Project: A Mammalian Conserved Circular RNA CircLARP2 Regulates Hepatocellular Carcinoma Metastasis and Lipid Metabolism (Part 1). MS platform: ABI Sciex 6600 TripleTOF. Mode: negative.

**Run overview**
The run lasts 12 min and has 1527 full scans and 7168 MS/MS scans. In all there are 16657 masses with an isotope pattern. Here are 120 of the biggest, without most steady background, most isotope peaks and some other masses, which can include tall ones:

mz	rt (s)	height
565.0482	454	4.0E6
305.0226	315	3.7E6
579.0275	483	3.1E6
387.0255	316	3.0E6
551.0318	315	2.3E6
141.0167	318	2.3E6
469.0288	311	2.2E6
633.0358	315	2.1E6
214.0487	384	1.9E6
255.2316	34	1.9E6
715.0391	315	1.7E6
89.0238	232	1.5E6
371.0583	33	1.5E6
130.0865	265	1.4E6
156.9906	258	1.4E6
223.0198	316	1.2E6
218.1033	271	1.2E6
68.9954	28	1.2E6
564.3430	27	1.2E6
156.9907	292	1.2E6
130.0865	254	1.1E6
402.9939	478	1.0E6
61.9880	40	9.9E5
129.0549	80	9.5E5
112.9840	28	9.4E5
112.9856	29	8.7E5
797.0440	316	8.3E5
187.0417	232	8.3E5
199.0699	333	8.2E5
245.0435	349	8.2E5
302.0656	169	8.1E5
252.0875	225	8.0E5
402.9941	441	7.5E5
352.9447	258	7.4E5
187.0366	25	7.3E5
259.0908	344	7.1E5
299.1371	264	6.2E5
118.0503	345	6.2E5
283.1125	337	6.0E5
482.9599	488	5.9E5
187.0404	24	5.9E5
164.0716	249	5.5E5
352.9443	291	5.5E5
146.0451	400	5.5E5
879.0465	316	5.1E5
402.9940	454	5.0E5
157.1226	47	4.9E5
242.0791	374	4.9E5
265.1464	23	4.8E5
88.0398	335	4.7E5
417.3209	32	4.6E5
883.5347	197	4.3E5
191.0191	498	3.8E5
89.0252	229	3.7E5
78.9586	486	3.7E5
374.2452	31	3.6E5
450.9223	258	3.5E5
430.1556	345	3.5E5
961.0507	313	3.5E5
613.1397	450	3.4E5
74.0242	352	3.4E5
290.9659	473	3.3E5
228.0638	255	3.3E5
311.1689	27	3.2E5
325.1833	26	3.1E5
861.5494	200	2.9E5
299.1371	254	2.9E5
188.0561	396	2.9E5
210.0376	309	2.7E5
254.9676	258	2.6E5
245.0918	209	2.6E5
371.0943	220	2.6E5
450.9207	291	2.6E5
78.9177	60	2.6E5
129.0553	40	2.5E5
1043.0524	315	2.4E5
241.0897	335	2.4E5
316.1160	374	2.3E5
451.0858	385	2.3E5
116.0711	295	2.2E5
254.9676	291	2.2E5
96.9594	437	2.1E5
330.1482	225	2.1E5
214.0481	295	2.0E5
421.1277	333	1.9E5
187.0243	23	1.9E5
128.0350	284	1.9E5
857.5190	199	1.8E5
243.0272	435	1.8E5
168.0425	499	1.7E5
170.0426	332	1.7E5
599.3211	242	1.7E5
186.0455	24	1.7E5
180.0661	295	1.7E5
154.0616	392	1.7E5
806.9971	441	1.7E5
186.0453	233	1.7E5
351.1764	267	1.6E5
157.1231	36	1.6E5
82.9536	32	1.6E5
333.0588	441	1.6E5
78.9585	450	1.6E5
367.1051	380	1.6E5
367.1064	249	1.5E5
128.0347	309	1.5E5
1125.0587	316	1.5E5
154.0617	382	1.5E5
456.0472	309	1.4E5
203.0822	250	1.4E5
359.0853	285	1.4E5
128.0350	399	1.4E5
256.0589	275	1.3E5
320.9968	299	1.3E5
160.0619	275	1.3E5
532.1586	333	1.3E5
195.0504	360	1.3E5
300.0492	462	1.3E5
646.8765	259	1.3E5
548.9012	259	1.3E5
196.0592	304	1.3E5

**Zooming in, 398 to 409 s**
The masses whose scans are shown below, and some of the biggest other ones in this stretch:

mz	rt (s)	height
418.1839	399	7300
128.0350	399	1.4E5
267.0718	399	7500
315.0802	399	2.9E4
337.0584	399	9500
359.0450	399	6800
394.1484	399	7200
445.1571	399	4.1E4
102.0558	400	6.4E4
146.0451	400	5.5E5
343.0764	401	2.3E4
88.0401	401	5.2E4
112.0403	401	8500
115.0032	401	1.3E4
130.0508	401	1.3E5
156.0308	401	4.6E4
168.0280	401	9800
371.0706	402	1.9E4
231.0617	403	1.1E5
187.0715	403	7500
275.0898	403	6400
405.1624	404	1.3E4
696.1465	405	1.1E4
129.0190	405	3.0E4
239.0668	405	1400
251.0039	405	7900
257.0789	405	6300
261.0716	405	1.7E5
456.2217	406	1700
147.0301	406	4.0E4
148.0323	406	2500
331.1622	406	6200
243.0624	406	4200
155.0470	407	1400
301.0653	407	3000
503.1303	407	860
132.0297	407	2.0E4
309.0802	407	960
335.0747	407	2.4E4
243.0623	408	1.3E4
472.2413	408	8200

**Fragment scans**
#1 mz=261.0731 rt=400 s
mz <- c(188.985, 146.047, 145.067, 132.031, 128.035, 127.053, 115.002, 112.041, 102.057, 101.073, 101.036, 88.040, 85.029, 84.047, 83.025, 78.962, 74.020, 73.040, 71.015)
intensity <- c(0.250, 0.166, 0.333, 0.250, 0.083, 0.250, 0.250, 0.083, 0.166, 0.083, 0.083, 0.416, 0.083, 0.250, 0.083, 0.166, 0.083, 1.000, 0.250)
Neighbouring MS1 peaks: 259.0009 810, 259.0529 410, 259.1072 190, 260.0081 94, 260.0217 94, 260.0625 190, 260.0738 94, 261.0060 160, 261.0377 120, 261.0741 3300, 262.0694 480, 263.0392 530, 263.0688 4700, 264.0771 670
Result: C9H13N2O7-; most likely C9H14N2O7 as [M-H]-. No structure assigned. (p = 0.95).
Peak formulas, by exact mass: 146.047: C5H8NO4-; 132.031: C4H6NO4-; 128.035: C5H6NO3-; 127.053: C5H7N2O2-; 112.041: C5H6NO2-; 102.057: C4H8NO2-; 101.073: C4H9N2O-; 101.036: C3H5N2O2-; 88.040: C3H6NO2-; 85.029: C4H5O2-; 83.025: C3H3N2O-; 73.040: C2H5N2O-

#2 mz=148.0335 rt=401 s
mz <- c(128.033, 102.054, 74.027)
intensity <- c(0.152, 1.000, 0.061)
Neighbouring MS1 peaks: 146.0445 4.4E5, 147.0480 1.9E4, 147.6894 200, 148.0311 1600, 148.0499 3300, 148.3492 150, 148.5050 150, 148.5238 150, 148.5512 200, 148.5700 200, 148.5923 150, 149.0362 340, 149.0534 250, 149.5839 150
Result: Best ion formula, uncertain: C5H7O5-. What was isolated is the M+1 isotope of that ion. The spectrum may be mixed.

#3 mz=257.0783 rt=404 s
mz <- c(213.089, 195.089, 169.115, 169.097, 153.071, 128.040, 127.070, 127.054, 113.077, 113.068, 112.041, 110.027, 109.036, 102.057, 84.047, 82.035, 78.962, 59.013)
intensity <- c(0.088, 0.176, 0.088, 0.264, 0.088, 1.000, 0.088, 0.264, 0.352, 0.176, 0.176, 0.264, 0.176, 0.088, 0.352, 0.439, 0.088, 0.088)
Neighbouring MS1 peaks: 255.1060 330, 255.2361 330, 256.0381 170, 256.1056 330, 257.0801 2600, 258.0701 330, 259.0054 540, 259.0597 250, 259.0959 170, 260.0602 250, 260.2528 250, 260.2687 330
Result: Best ion formula, uncertain: C10H13N2O6-. Some main peaks are unassigned, so the spectrum may be mixed.

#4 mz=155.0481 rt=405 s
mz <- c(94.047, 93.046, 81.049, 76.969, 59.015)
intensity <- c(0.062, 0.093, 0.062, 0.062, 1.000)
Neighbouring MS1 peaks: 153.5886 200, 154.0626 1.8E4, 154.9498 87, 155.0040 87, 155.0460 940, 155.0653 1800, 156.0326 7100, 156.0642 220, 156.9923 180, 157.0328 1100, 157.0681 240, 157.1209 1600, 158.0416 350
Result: By mass alone: 59.015 C2H3O2-. Ranked ion formulas (unconfirmed): C4H12O4P-, score 0.57. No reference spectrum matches. The spectrum may be mixed.

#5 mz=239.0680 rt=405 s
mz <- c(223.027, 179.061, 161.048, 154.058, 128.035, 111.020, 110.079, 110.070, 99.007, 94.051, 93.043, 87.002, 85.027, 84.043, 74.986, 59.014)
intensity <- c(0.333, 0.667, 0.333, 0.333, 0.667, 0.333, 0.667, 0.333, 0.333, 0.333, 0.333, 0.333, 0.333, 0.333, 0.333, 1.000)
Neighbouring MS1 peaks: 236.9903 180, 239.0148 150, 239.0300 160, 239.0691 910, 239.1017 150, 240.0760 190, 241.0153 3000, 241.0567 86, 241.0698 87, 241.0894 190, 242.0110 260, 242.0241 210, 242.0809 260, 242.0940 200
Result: Best ion formula, uncertain: C10H11N2O5-. This ion alone may not settle the call.

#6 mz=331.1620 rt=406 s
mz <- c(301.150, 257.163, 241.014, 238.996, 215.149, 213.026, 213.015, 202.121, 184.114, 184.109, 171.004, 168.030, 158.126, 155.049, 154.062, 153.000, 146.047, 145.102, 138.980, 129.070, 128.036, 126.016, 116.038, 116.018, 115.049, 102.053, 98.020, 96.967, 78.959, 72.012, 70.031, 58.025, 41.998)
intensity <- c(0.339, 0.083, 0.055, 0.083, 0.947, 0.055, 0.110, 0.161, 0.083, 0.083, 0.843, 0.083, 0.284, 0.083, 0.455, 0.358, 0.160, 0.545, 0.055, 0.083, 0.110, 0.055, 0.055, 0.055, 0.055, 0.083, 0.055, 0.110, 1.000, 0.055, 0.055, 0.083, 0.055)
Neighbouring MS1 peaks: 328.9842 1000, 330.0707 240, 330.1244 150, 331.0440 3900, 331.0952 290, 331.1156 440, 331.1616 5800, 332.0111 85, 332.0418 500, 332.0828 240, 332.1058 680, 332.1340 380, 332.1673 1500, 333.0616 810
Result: C13H23N4O6-; most likely C13H24N4O6 as [M-H]-. No structure assigned. (p = 0.81).
Peak formulas, by exact mass: 301.150: C12H21N4O5- loss of CH2O; 257.163: C11H21N4O3- loss of C2H2O3; 215.149: C9H19N4O2-; 184.109: C8H14N3O2-; 171.004: C5H3N2O5-; 168.030: C7H6NO4-; 154.062: C6H8N3O2-; 146.047: C5H8NO4-; 145.102: C11H13-; 129.070: C10H9-; 128.036: C5H6NO3-; 70.031: C3H4NO-; 41.998: CNO-
Chance of each structure for C13H24N4O6 [M-H]-: CC(=O)NCC(=O)NC(CO)C(=O)NC(CCCCN)C(=O)O (in silico), p=0.05; CC(=O)NC(CO)C(=O)NCC(=O)NC(CCCCN)C(=O)O (in silico), p=0.05; not listed, p=0.90

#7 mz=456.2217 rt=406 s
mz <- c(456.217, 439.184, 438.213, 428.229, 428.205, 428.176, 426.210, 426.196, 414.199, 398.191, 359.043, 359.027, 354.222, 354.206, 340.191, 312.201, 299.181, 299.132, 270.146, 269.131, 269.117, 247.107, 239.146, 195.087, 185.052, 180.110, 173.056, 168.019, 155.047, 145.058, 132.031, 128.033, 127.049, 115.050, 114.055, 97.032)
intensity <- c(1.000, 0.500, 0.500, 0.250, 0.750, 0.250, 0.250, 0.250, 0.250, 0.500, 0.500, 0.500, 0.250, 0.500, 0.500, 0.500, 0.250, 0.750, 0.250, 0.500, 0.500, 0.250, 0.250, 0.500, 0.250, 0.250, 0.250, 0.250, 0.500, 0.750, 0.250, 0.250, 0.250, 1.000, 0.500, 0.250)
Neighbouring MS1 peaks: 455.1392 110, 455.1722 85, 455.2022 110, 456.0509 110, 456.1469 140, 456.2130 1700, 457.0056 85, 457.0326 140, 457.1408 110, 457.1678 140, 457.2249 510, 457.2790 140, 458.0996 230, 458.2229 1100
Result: Precursor loses CH2O to 426.210. By mass alone: 173.056 C6H9N2O4-, 115.050 C4H7N2O2-. No confident formula. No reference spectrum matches.

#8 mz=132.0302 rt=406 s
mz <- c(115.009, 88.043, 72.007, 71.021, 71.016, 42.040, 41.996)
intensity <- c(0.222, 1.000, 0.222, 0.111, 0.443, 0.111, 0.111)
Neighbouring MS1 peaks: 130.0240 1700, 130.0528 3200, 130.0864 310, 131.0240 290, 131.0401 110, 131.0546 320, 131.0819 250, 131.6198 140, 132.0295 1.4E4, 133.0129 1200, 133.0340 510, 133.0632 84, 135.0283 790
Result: The ion is C4H6NO4-. This scan alone may not settle the call. Some main peaks are unassigned, so the spectrum may be mixed.

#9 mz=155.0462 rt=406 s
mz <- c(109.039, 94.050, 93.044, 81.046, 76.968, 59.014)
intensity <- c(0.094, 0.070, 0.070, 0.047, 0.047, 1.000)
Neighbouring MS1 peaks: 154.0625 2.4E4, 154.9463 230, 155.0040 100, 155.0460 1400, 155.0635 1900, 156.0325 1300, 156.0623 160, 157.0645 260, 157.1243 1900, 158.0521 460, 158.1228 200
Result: Best ion formula, uncertain: C6H7N2O3-. This ion alone may not settle the call. (p = 0.68) The spectrum may be mixed.
Peak formulas, by exact mass: 81.046: C4H5N2- loss of C2H2O3; 59.014: C2H3O2- loss of C4H4N2O

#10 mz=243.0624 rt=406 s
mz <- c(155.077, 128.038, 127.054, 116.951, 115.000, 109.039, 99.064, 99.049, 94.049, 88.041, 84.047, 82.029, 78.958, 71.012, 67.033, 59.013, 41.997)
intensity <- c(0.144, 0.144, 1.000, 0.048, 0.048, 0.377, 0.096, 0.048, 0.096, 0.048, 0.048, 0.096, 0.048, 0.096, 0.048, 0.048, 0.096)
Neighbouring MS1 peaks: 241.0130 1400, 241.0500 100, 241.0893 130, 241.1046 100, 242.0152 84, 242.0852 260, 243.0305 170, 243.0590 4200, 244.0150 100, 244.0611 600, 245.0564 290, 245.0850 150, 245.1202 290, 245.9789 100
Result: The ion is C9H11N2O6-. Some main peaks are unassigned, so the spectrum may be mixed.

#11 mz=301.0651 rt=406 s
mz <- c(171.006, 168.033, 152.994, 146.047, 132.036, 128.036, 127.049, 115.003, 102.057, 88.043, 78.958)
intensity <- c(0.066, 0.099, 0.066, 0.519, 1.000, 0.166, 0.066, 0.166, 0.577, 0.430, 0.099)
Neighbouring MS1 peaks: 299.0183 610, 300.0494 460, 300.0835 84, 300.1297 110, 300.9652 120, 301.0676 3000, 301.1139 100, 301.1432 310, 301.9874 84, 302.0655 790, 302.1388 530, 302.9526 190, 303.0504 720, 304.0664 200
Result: By mass alone: 115.003 C4H3O4-, 102.057 C4H8NO2-. No confident formula. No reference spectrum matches.

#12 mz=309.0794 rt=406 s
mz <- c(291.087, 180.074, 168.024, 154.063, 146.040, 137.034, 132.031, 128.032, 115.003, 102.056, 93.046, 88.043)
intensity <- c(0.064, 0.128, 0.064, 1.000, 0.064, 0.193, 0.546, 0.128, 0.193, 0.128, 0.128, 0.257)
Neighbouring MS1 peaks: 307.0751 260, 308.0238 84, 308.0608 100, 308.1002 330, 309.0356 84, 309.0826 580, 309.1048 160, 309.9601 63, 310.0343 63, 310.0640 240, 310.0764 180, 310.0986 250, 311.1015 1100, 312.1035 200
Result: By mass alone: 115.003 C4H3O4-, 102.056 C4H8NO2-. No confident formula. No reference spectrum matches.

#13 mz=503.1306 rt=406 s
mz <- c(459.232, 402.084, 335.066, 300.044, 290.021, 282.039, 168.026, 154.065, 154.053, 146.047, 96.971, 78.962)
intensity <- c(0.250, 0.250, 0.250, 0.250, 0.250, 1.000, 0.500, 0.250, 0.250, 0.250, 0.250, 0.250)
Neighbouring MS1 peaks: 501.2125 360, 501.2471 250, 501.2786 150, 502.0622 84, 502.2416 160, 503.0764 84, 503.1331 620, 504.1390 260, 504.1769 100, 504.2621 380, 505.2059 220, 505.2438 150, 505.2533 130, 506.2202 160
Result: No confident formula. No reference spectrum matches.

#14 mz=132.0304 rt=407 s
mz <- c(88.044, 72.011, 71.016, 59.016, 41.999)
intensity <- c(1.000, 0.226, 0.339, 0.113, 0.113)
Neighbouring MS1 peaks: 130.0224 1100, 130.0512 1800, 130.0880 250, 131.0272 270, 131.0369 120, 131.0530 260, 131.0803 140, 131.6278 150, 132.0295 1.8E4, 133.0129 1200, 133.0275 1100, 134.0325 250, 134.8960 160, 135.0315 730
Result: The ion is C4H6NO4-. This scan alone may not settle the call.

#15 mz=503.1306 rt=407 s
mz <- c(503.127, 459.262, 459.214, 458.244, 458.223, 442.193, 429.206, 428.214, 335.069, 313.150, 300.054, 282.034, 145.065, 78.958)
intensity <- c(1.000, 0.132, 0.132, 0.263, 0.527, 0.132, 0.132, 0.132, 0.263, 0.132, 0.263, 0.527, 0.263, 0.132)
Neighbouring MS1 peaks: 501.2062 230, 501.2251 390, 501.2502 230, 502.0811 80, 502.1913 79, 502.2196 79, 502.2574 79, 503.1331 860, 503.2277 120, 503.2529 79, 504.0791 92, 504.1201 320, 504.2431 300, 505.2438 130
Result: Best ion formula, uncertain: C16H28N2O14P-. This scan alone may not settle the call.

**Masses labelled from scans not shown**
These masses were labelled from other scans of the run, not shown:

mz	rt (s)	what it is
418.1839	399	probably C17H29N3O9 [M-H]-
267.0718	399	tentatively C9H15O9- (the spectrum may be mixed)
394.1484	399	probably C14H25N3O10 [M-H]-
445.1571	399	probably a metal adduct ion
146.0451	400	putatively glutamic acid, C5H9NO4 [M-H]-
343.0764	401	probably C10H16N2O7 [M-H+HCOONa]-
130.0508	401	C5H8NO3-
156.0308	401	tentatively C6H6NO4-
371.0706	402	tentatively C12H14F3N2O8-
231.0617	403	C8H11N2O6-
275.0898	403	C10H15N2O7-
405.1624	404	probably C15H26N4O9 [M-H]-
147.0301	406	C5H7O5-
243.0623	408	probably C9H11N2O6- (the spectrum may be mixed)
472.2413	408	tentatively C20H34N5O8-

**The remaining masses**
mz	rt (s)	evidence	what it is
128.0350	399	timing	probably [M-H-H2O]- of the molecule that gives 146.0451 (putatively glutamic acid)
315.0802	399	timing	probably [2M+Na-2H]- of the molecule that gives 146.0451 (putatively glutamic acid)
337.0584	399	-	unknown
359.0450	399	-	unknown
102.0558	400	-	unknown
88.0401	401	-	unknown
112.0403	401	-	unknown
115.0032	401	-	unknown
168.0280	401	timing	probably [M+Na-2H]- of the molecule that gives 146.0451 (putatively glutamic acid)
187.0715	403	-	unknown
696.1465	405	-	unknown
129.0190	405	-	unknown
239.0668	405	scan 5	tentatively C10H11N2O5-
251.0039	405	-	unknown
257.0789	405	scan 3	tentatively C10H13N2O6- (the spectrum may be mixed)
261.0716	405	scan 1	probably C9H14N2O7 [M-H]-
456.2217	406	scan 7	unknown
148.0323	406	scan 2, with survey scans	probably an isotope peak of 147.0301
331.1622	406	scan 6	probably C13H24N4O6 [M-H]-
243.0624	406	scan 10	probably C9H11N2O6- (the spectrum may be mixed)
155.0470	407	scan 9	tentatively C6H7N2O3- (the spectrum may be mixed)
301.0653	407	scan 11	unknown
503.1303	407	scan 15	tentatively C16H28N2O14P-
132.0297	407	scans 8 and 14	probably C4H6NO4- (the spectrum may be mixed)
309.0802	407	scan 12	unknown
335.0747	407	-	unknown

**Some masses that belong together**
- At 400 s, 4 masses probably come from one molecule, putatively glutamic acid (C5H9NO4): 146.0451 [M-H]-, 168.0280 [M+Na-2H]-, 128.0350 [M-H-H2O]- and 315.0802 [2M+Na-2H]-.